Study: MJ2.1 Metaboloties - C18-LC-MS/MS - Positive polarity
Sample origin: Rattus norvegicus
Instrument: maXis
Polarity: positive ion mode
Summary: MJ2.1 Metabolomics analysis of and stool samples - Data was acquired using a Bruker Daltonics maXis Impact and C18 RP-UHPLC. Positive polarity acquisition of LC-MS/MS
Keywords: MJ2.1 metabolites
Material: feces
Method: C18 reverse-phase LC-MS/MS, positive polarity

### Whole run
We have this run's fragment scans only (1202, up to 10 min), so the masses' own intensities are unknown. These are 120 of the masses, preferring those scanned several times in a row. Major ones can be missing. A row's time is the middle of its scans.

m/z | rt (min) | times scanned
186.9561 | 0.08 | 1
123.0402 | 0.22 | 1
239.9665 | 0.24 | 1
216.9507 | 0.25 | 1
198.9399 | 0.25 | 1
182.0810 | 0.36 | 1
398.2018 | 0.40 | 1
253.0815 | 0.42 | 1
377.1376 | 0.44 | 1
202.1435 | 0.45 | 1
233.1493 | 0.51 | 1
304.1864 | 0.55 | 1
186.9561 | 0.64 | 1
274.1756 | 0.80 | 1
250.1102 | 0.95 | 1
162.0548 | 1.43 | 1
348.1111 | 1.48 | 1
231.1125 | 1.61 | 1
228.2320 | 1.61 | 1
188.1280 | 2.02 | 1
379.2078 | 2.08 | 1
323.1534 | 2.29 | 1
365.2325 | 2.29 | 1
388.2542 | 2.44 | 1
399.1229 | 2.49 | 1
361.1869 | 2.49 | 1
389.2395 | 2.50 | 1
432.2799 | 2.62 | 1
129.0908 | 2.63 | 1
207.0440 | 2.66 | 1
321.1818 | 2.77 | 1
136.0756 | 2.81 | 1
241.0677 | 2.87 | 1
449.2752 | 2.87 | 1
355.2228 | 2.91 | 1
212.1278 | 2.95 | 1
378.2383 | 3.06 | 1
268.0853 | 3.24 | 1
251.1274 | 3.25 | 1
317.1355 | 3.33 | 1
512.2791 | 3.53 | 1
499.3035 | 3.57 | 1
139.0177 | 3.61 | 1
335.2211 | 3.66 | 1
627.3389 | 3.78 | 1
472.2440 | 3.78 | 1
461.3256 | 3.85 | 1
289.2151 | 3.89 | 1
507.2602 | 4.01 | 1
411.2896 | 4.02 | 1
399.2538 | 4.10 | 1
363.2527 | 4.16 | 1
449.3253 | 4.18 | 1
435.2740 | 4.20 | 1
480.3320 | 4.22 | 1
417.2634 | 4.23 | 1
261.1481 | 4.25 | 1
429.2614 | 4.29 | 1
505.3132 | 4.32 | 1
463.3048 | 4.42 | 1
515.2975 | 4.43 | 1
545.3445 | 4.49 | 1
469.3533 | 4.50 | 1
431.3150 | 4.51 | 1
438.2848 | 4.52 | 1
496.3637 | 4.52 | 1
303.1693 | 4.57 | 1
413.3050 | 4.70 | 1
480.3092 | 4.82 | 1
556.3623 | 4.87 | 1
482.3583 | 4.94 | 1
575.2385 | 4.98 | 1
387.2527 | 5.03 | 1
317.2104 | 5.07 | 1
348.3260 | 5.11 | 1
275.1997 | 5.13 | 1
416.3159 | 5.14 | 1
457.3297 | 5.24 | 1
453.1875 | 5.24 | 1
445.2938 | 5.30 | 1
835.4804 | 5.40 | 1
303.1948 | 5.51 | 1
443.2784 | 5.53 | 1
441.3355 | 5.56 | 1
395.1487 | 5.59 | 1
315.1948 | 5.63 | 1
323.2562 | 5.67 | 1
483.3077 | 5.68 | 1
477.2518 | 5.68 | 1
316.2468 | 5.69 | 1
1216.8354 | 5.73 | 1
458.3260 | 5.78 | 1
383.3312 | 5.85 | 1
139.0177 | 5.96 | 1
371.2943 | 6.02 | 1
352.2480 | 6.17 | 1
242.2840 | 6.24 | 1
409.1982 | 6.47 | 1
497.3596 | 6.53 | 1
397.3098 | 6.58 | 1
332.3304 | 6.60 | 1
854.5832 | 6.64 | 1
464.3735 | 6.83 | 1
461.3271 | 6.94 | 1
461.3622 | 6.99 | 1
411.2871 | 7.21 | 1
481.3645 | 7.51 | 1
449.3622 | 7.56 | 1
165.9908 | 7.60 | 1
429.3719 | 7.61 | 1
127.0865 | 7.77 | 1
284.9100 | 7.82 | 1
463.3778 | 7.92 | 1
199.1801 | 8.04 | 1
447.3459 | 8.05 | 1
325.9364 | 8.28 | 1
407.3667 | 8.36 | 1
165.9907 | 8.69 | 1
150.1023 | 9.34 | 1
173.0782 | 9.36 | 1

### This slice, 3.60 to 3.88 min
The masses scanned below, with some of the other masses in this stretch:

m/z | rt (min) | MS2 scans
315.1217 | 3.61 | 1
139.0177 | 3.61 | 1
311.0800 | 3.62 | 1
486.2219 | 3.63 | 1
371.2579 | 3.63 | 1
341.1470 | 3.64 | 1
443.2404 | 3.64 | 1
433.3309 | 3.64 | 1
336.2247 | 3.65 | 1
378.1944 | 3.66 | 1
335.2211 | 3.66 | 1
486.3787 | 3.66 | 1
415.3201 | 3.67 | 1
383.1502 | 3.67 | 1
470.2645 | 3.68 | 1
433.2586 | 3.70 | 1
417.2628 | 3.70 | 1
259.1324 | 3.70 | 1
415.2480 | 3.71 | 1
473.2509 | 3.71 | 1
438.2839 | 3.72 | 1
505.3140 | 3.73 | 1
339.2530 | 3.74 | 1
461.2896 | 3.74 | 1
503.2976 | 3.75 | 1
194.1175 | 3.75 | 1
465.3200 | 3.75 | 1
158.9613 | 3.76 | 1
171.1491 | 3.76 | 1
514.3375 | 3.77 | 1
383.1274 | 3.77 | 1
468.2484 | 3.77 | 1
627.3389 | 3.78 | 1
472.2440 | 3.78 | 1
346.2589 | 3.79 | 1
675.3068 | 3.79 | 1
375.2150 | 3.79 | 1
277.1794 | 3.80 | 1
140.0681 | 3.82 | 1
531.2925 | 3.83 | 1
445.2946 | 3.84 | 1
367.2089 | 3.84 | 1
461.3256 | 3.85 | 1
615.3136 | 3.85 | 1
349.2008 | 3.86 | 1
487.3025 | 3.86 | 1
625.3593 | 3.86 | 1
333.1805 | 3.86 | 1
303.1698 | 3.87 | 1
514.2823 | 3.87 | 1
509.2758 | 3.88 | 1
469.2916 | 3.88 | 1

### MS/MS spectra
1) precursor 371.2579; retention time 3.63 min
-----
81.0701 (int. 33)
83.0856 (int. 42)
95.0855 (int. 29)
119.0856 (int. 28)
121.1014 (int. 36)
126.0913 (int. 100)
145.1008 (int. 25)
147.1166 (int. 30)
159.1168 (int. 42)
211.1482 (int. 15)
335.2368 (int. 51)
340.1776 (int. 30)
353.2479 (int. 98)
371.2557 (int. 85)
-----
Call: Losses from the precursor: H2O to 353.2479, 2 H2O to 335.2368. Small ions: 159.1168 C12H15+, 147.1166 C11H15+, 145.1008 C11H13+, 126.0913 C7H12NO+, 121.1014 C9H13+, 119.0856 C9H11+, 95.0855 C7H11+, 83.0856 C6H11+, 81.0701 C6H9+.

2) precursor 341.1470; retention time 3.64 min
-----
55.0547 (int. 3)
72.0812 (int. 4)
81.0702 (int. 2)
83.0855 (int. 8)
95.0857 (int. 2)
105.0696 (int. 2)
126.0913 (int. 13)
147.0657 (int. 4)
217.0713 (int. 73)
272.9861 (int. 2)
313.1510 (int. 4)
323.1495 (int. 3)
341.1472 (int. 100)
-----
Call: Ion formula probably C17H22N2NaO4+. This scan alone may not settle the call.
Fragment ions: 72.0812 = C4H10N+; 83.0855 = C6H11+; 126.0913 = C7H12NO+; 147.0657 = C6H11O4+; 217.0713 = C10H12NNaO3+•; 341.1472 = C17H22N2NaO4+ (precursor)

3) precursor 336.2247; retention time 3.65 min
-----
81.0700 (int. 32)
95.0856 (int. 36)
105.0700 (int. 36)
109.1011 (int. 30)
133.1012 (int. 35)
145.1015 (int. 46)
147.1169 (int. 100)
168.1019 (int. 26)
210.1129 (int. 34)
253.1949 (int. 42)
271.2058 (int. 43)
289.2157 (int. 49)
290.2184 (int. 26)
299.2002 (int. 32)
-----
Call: The ion is C20H31O4+. What was isolated is the M+1 isotope of that ion.

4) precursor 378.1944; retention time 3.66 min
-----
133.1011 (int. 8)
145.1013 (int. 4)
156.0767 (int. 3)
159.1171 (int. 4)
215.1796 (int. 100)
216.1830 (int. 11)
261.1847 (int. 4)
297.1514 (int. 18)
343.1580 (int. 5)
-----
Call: Tentative formulas, best first: C17H32NO6S+, score 0.33. Small ions: 133.1011 C10H13+.

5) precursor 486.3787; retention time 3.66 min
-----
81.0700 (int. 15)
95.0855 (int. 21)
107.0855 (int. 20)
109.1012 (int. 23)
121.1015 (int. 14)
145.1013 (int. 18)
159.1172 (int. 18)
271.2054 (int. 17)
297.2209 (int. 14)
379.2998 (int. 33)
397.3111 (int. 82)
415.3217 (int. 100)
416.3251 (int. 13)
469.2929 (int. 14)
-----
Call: Ion C27H52NO6+, likely [M+NH4]+ of C27H48O6; structure open. Class: Steroids and steroid derivatives.
Fragment ions: 81.0700 = C6H9+; 95.0855 = C7H11+; 107.0855 = C8H11+; 109.1012 = C8H13+; 121.1015 = C9H13+; 145.1013 = C11H13+; 159.1172 = C12H15+; 397.3111 = C27H41O2+; 415.3217 = C27H43O3+

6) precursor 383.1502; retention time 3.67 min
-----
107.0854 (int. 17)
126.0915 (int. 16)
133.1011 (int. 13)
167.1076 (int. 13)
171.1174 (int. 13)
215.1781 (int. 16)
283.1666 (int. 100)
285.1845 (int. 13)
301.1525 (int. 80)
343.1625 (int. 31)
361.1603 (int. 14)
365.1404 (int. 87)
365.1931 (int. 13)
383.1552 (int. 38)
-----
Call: Losses from the precursor: H2O to 365.1404. Small ions: 171.1174 C13H15+, 133.1011 C10H13+, 126.0915 C7H12NO+, 107.0854 C8H11+.

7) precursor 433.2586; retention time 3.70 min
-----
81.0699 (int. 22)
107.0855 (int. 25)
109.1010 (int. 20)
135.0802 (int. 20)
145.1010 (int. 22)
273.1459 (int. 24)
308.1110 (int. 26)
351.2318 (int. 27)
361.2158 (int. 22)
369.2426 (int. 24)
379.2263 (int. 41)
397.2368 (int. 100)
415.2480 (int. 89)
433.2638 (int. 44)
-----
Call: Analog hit: Dehydrocholic acid | CC(CCC(=O)O)C1CCC2C3C(=O)CC4CC(=O)CCC4(C)C3CC(=O)C12C | [M+H]+ | delta +30.0106 | +CH2O. So [M+H]+ of C25H36O6. Treat the relationship as a lead only.
Fragment ions: 81.0699 = C6H9+; 107.0855 = C8H11+; 135.0802 = C9H11O+; 145.1010 = C11H13+; 351.2318 = C24H31O2+; 361.2158 = C25H29O2+; 369.2426 = C24H33O3+ (loss of CH2O2 + H2O); 379.2263 = C25H31O3+ (loss of 3 H2O); 397.2368 = C25H33O4+ (loss of 2 H2O); 415.2480 = C25H35O5+ (loss of H2O)

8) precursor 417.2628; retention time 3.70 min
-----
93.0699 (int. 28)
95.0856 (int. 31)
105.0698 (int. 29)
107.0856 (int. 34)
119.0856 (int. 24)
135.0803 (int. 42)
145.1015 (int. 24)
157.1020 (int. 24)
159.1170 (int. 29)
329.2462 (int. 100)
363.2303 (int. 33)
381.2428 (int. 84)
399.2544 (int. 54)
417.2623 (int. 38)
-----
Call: The ion is C25H37O5+.
Fragment ions: 93.0699 = C7H9+; 95.0856 = C7H11+; 105.0698 = C8H9+; 107.0856 = C8H11+; 119.0856 = C9H11+; 135.0803 = C9H11O+; 145.1015 = C11H13+; 157.1020 = C12H13+; 159.1170 = C12H15+; 381.2428 = C25H33O3+ (loss of 2 H2O); 399.2544 = C25H35O4+ (loss of H2O); 417.2623 = C25H37O5+ (precursor)

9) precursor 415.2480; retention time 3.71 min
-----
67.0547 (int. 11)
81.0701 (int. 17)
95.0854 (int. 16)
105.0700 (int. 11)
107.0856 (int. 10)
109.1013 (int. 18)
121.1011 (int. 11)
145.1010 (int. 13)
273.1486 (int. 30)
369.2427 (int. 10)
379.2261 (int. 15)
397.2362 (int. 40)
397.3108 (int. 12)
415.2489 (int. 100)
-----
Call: Elutes with scan 7, and the two masses fit one molecule, C25H36O6, as [M+H]+ there and [M+H-H2O]+ here. That would make the ion C25H35O5+.
Fragment ions: 67.0547 = C5H7+; 81.0701 = C6H9+; 95.0854 = C7H11+; 105.0700 = C8H9+; 107.0856 = C8H11+; 109.1013 = C8H13+; 121.1011 = C9H13+; 145.1010 = C11H13+; 273.1486 = C17H21O3+; 369.2427 = C24H33O3+ (loss of CH2O2); 379.2261 = C25H31O3+ (loss of 2 H2O); 397.2362 = C25H33O4+ (loss of H2O); 415.2489 = C25H35O5+ (precursor)

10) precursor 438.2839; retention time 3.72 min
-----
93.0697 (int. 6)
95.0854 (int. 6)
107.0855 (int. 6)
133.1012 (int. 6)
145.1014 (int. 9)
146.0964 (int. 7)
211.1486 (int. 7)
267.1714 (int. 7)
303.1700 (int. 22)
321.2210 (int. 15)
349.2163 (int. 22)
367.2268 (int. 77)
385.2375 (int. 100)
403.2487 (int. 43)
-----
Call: Ion C24H40NO6+, likely [M+NH4]+ of C24H36O6; structure open.
Fragment ions: 93.0697 = C7H9+; 95.0854 = C7H11+; 107.0855 = C8H11+; 133.1012 = C10H13+; 145.1014 = C11H13+; 211.1486 = C16H19+; 321.2210 = C23H29O+; 349.2163 = C24H29O2+; 367.2268 = C24H31O3+; 385.2375 = C24H33O4+ (loss of 2 H2O + NH3); 403.2487 = C24H35O5+ (loss of H2O + NH3)

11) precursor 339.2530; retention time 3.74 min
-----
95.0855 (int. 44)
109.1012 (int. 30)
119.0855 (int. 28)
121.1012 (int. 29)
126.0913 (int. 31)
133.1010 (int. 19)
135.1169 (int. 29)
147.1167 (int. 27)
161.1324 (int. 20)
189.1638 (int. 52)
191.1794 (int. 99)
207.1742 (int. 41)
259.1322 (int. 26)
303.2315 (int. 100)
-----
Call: Ion C20H35O4+, likely [M+H]+ of C20H34O4; structure open.
Fragment ions: 95.0855 = C7H11+; 109.1012 = C8H13+; 119.0855 = C9H11+; 121.1012 = C9H13+; 133.1010 = C10H13+; 135.1169 = C10H15+; 147.1167 = C11H15+; 161.1324 = C12H17+; 189.1638 = C14H21+; 191.1794 = C14H23+; 207.1742 = C14H23O+; 303.2315 = C20H31O2+ (loss of 2 H2O)

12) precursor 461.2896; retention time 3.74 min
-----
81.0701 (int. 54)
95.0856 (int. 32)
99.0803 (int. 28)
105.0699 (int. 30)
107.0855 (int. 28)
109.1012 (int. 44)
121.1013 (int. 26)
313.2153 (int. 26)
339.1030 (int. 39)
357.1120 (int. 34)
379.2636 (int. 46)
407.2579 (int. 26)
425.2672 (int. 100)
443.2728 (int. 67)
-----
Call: The ion is C27H41O6+.
Fragment ions: 81.0701 = C6H9+; 95.0856 = C7H11+; 99.0803 = C6H11O+; 105.0699 = C8H9+; 107.0855 = C8H11+; 109.1012 = C8H13+; 121.1013 = C9H13+; 313.2153 = C21H29O2+; 379.2636 = C26H35O2+; 407.2579 = C27H35O3+ (loss of 3 H2O); 425.2672 = C27H37O4+ (loss of 2 H2O)
Candidates for C27H40O6 [M+H]+, with the chance of each: Lucidenic acid N, CC(CCC(=O)O)C1CC(=O)C2(C)C3=C(C(=O)CC12C)C1(C)CCC(O)C(C)(C)C1CC3O 0.13; something else 0.87

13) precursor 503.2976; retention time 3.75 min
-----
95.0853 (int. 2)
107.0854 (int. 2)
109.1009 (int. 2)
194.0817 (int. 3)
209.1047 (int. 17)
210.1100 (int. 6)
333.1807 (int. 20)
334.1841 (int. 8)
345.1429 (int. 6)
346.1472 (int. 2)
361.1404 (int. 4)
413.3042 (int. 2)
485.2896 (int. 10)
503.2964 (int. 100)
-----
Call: The ion is C27H44NaO7+. This scan alone may not settle the call.

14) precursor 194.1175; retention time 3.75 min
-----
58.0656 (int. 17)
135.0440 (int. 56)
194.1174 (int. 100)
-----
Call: [M]+ of C11H16NO2; best candidate, uncertain: (4-carboxyphenyl)methyl-trimethylazanium, C[N+](C)(C)Cc1ccc(C(=O)O)cc1.
Fragment ions: 58.0656 = C3H8N+; 135.0440 = C8H7O2+ (loss of C3H9N); 194.1174 = C11H16NO2+ (precursor)
Candidates for C11H16NO2 [M]+, with the chance of each: (4-carboxyphenyl)methyl-trimethylazanium, C[N+](C)(C)Cc1ccc(C(=O)O)cc1 0.58; (3-carboxyphenyl)methyl-trimethylazanium, C[N+](C)(C)Cc1cccc(C(=O)O)c1 0.06; something else 0.36

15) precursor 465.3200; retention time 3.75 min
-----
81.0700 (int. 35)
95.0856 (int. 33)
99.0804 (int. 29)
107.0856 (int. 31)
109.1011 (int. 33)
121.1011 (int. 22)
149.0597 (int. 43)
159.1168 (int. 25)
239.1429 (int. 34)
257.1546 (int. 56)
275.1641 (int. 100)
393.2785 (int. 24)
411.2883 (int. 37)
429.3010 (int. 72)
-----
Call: [M+H]+ of C27H44O6; a weak lead is Ecdysone, CC(C(O)CCC(C)(C)O)C1CCC2(O)C3=CC(=O)C4CC(O)C(O)CC4(C)C3CCC12C or something close to it. Class: Steroids and steroid derivatives.
Fragment ions: 81.0700 = C6H9+; 95.0856 = C7H11+; 99.0804 = C6H11O+; 107.0856 = C8H11+; 109.1011 = C8H13+; 121.1011 = C9H13+; 149.0597 = C9H9O2+; 159.1168 = C12H15+; 239.1429 = C17H19O+; 275.1641 = C17H23O3+; 393.2785 = C27H37O2+; 411.2883 = C27H39O3+ (loss of 3 H2O); 429.3010 = C27H41O4+ (loss of 2 H2O)
Candidates for C27H44O6 [M+H]+, with the chance of each: Ecdysone, CC(C(O)CCC(C)(C)O)C1CCC2(O)C3=CC(=O)C4CC(O)C(O)CC4(C)C3CCC12C 0.27; CC(C)(O)CCC(O)C(C)(O)C1CCC2C3=CC(=O)C4CC(O)C(O)CC4(C)C3CCC21C 0.06; Ponasterone A, CC(C)CCC(O)C(C)(O)C1CCC2(O)C3=CC(=O)C4CC(O)C(O)CC4(C)C3CCC12C 0.05; CC(C(O)CCC(C)(C)O)C1CCC2(O)C3=CCC4CC(O)C(O)C(=O)C4(C)C3CCC12C 0.03; something else 0.59

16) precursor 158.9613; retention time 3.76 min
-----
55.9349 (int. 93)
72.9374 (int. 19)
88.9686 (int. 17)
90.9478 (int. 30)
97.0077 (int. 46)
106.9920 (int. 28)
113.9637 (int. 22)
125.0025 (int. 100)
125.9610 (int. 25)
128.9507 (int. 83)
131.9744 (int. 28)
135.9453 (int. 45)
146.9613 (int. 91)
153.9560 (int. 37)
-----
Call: Reads as salt cluster ion.

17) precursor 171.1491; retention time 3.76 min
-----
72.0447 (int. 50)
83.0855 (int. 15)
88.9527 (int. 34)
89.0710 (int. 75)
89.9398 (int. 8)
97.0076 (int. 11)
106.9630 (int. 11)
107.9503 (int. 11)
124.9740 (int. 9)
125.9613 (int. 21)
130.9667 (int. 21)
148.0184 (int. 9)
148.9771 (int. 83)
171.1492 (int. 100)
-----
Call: The ion is C9H19N2O+.

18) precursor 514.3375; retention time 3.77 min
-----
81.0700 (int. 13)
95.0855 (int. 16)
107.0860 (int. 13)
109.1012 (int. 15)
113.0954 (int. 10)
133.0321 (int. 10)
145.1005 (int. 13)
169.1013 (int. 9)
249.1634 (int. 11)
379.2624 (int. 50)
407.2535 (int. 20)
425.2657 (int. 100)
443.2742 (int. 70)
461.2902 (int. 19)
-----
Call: Ion C27H48NO8+, likely [M+NH4]+ of C27H44O8; structure open.

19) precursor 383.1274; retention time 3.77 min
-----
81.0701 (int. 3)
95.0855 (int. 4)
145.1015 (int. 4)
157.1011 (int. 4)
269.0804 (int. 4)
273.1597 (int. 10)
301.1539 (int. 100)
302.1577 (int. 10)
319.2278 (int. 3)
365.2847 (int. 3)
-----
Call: Tentative formulas, best first: C17H23N2O6S+, score 0.10.

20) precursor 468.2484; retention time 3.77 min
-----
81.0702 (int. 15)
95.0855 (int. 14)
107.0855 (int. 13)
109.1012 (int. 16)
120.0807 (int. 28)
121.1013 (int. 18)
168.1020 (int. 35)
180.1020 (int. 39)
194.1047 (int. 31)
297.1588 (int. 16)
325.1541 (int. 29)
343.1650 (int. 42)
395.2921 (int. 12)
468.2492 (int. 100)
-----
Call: Ion formula probably C26H34N3O5+.
Fragment ions: 81.0702 = C6H9+; 95.0855 = C7H11+; 107.0855 = C8H11+; 109.1012 = C8H13+; 120.0807 = C8H10N+; 121.1013 = C9H13+; 168.1020 = C9H14NO2+; 180.1020 = C10H14NO2+; 194.1047 = C10H14N2O2+•; 297.1588 = C18H21N2O2+; 325.1541 = C19H21N2O3+; 343.1650 = C19H23N2O4+; 468.2492 = C26H34N3O5+ (precursor)

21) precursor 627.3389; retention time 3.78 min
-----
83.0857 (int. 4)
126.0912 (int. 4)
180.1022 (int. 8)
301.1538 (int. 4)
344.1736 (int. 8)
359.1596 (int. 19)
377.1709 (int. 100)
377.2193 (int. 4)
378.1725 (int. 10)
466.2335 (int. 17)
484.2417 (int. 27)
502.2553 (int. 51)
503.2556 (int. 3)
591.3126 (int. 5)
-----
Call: Ion formula probably C33H47N4O8+.
Fragment ions: 126.0912 = C7H12NO+; 180.1022 = C10H14NO2+; 359.1596 = C19H23N2O5+; 377.1709 = C19H25N2O6+; 466.2335 = C26H32N3O5+; 502.2553 = C26H36N3O7+

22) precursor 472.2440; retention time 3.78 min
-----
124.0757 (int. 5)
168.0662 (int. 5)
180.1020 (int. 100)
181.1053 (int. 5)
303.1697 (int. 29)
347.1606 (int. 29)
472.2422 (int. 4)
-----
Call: Ion formula probably C25H34N3O6+. Another ion of the same compound would help confirm this.
Fragment ions: 124.0757 = C7H10NO+; 168.0662 = C8H10NO3+; 180.1020 = C10H14NO2+; 303.1697 = C17H23N2O3+; 347.1606 = C18H23N2O5+; 472.2422 = C25H34N3O6+ (precursor)

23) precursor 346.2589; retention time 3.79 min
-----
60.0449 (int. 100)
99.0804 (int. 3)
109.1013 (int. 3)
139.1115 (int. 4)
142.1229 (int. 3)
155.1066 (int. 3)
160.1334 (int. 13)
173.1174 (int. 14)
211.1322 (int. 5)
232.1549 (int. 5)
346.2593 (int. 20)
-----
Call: Ion formula probably C18H36NO5+. This scan alone may not settle the call.
Fragment ions: 60.0449 = C2H6NO+; 139.1115 = C9H15O+; 160.1334 = C8H18NO2+; 173.1174 = C9H17O3+; 232.1549 = C11H22NO4+; 346.2593 = C18H36NO5+ (precursor)

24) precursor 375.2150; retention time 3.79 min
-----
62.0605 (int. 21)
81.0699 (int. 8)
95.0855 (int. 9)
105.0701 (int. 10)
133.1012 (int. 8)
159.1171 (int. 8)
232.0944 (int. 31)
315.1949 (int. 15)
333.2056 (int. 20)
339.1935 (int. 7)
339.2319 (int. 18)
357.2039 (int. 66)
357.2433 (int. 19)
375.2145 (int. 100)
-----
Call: Ion formula probably C20H32NaO5+. This scan alone may not settle the call.
Fragment ions: 81.0699 = C6H9+; 95.0855 = C7H11+; 105.0701 = C8H9+; 133.1012 = C10H13+; 159.1171 = C12H15+; 315.1949 = C20H27O3+; 333.2056 = C20H29O4+; 357.2039 = C20H30NaO4+ (loss of H2O); 375.2145 = C20H32NaO5+ (precursor)
Candidates for C20H32O5 [M+Na]+, with the chance of each: PGI2, CCCCCC(O)C=CC1C(O)CC2OC(=CCCCC(=O)O)CC21 0.08; PGD2 (LMFA03010004), CCCCCC(O)C=CC1C(=O)CC(O)C1CC=CCCCC(=O)O 0.04; something else 0.88

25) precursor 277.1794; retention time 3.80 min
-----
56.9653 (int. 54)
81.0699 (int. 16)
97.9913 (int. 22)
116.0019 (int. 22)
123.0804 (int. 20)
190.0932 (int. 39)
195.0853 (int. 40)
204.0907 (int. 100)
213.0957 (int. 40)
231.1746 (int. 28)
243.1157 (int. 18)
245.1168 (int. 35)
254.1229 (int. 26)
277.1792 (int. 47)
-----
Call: The ion is C17H25O3+. This scan alone may not settle the call. Some main peaks are unassigned, so the spectrum may be mixed.

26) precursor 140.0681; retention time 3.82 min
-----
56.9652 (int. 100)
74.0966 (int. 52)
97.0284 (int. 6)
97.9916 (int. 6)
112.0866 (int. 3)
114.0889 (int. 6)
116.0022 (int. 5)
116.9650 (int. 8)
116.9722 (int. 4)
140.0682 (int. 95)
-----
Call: Unknown.

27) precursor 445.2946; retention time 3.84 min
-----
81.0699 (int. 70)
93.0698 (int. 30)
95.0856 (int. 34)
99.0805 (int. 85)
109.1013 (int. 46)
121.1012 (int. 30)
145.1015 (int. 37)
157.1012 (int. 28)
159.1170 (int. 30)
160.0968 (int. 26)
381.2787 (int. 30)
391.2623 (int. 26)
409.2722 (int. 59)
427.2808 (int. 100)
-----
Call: The ion is C27H41O5+.
Fragment ions: 81.0699 = C6H9+; 93.0698 = C7H9+; 95.0856 = C7H11+; 99.0805 = C6H11O+; 109.1013 = C8H13+; 121.1012 = C9H13+; 145.1015 = C11H13+; 157.1012 = C12H13+; 159.1170 = C12H15+; 381.2787 = C26H37O2+ (loss of CH2O2 + H2O); 391.2623 = C27H35O2+ (loss of 3 H2O); 409.2722 = C27H37O3+ (loss of 2 H2O)

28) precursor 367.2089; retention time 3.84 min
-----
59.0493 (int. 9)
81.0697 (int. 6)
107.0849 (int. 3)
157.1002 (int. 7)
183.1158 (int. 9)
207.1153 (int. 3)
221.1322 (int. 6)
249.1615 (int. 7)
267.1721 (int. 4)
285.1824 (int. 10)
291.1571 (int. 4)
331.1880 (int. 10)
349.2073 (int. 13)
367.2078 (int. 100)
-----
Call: Ion formula probably C18H32NaO6+.
Fragment ions: 59.0493 = C3H7O+; 81.0697 = C6H9+; 107.0849 = C8H11+; 157.1002 = C12H13+; 291.1571 = C15H24NaO4+ (loss of C3H8O2); 367.2078 = C18H32NaO6+ (precursor)

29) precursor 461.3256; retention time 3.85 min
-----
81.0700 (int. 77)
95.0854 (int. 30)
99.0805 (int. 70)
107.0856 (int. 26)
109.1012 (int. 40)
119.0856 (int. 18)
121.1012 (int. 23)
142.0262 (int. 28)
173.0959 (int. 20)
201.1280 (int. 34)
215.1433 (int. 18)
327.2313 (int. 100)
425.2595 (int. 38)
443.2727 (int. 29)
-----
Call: The ion is C28H45O5+. Class: Steroids and steroid derivatives.
Fragment ions: 81.0700 = C6H9+; 95.0854 = C7H11+; 99.0805 = C6H11O+; 107.0856 = C8H11+; 109.1012 = C8H13+; 119.0856 = C9H11+; 121.1012 = C9H13+; 142.0262 = C6H6O4+•; 173.0959 = C12H13O+; 201.1280 = C14H17O+; 215.1433 = C15H19O+; 327.2313 = C22H31O2+

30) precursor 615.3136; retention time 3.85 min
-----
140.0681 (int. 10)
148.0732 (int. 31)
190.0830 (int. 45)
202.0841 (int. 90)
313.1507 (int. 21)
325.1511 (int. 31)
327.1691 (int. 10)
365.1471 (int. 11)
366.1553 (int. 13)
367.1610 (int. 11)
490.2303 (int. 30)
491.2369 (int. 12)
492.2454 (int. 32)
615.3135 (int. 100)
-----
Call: [M+Na]+ of C33H44N4O6; best candidate, uncertain: Urobilinogen, CCC1=C(C)C(Cc2[nH]c(Cc3[nH]c(CC4NC(=O)C(C)=C4CC)c(C)c3CCC(=O)O)c(CCC(=O)O)c2C)NC1=O. Class: Tetrapyrroles and derivatives.
Fragment ions: 140.0681 = C5H11NNaO2+; 148.0732 = C7H11NNaO+; 202.0841 = C10H13NNaO2+; 313.1507 = C13H21N4O5+; 365.1471 = C19H22N2NaO4+; 366.1553 = C19H23N2NaO4+•; 367.1610 = C16H23N4O6+; 490.2303 = C26H33N3NaO5+; 492.2454 = C26H35N3NaO5+; 615.3135 = C33H44N4NaO6+ (precursor)
Candidates for C33H44N4O6 [M+Na]+, with the chance of each: Urobilinogen, CCC1=C(C)C(Cc2[nH]c(Cc3[nH]c(CC4NC(=O)C(C)=C4CC)c(C)c3CCC(=O)O)c(CCC(=O)O)c2C)NC1=O 0.68; CCC1=C(C)C(Cc2[nH]c(Cc3[nH]c(CC4NC(=O)C(CC)=C4C)c(C)c3CCC(=O)O)c(CCC(=O)O)c2C)NC1=O 0.08; something else 0.24

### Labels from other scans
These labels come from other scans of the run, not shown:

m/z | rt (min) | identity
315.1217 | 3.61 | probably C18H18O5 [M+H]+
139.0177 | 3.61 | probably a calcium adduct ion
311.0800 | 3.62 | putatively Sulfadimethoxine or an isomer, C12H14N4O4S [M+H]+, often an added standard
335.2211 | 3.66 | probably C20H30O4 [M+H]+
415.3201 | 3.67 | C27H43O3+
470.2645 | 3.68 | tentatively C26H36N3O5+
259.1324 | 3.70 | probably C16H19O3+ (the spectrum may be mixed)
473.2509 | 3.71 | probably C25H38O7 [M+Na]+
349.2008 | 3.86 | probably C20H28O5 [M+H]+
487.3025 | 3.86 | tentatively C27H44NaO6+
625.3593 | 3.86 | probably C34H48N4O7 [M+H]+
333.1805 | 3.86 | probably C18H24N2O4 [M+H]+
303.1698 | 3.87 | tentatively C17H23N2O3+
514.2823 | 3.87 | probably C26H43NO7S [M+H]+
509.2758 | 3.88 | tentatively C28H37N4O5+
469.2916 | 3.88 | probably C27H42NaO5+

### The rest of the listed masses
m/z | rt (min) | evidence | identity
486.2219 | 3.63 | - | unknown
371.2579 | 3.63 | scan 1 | unknown
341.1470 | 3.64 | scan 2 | tentatively C17H22N2NaO4+
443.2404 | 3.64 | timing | probably [M+Na]+ of the molecule that gives 438.2839 (C24H36O6)
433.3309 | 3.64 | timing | probably [M+H-2H2O]+ of the molecule that gives 486.3787 (C27H48O6)
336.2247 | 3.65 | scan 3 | perhaps an isotope peak of C20H31O4+
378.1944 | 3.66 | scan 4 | unknown
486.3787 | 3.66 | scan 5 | probably C27H48O6 [M+NH4]+
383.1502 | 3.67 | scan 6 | unknown
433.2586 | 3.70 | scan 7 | probably C25H36O6 [M+H]+
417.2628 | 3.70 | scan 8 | C25H37O5+
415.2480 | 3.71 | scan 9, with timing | probably [M+H-H2O]+ of the molecule that gives 433.2586 (C25H36O6)
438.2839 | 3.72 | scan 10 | probably C24H36O6 [M+NH4]+
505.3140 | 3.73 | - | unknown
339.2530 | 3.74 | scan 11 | probably C20H34O4 [M+H]+
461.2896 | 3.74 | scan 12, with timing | probably [M+H-2H2O]+ of the molecule that gives 514.3375 (C27H44O8)
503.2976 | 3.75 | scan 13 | probably C27H44NaO7+
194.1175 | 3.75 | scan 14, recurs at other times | tentatively (4-carboxyphenyl)methyl-trimethylazanium, C11H16NO2 [M]+, usually a lab contaminant (perhaps background, or a peak's tail)
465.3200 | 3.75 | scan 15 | tentatively Ecdysone or an isomer, C27H44O6 [M+H]+
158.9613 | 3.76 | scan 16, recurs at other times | probably a salt cluster ion (perhaps background, or a peak's tail)
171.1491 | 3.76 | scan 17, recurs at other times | probably C9H19N2O+ (perhaps background, or a peak's tail)
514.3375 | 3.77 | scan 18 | probably C27H44O8 [M+NH4]+
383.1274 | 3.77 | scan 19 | unknown
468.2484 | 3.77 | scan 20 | tentatively C26H34N3O5+
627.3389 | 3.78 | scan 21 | tentatively C33H47N4O8+
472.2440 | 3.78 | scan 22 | tentatively C25H34N3O6+
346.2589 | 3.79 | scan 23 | tentatively C18H36NO5+
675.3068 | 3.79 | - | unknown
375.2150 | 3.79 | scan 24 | tentatively C20H32NaO5+
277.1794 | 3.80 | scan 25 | probably C17H25O3+ (the spectrum may be mixed)
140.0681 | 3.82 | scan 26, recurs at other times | unknown (perhaps background, or a peak's tail)
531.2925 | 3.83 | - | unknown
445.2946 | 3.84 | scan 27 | C27H41O5+
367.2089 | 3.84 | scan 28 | tentatively C18H32NaO6+
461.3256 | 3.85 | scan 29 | C28H45O5+
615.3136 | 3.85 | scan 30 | tentatively Urobilinogen, C33H44N4O6 [M+Na]+

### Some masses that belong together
- At 3.66 min, 2 masses probably come from one molecule, C27H48O6: 486.3787 [M+NH4]+ and 433.3309 [M+H-2H2O]+.
- At 3.70 min, 2 masses probably come from one molecule, C25H36O6: 433.2586 [M+H]+ and 415.2480 [M+H-H2O]+.
- At 3.72 min, 2 masses probably come from one molecule, C24H36O6: 438.2839 [M+NH4]+ and 443.2404 [M+Na]+.
- At 3.77 min, 2 masses probably come from one molecule, C27H44O8: 514.3375 [M+NH4]+ and 461.2896 [M+H-2H2O]+.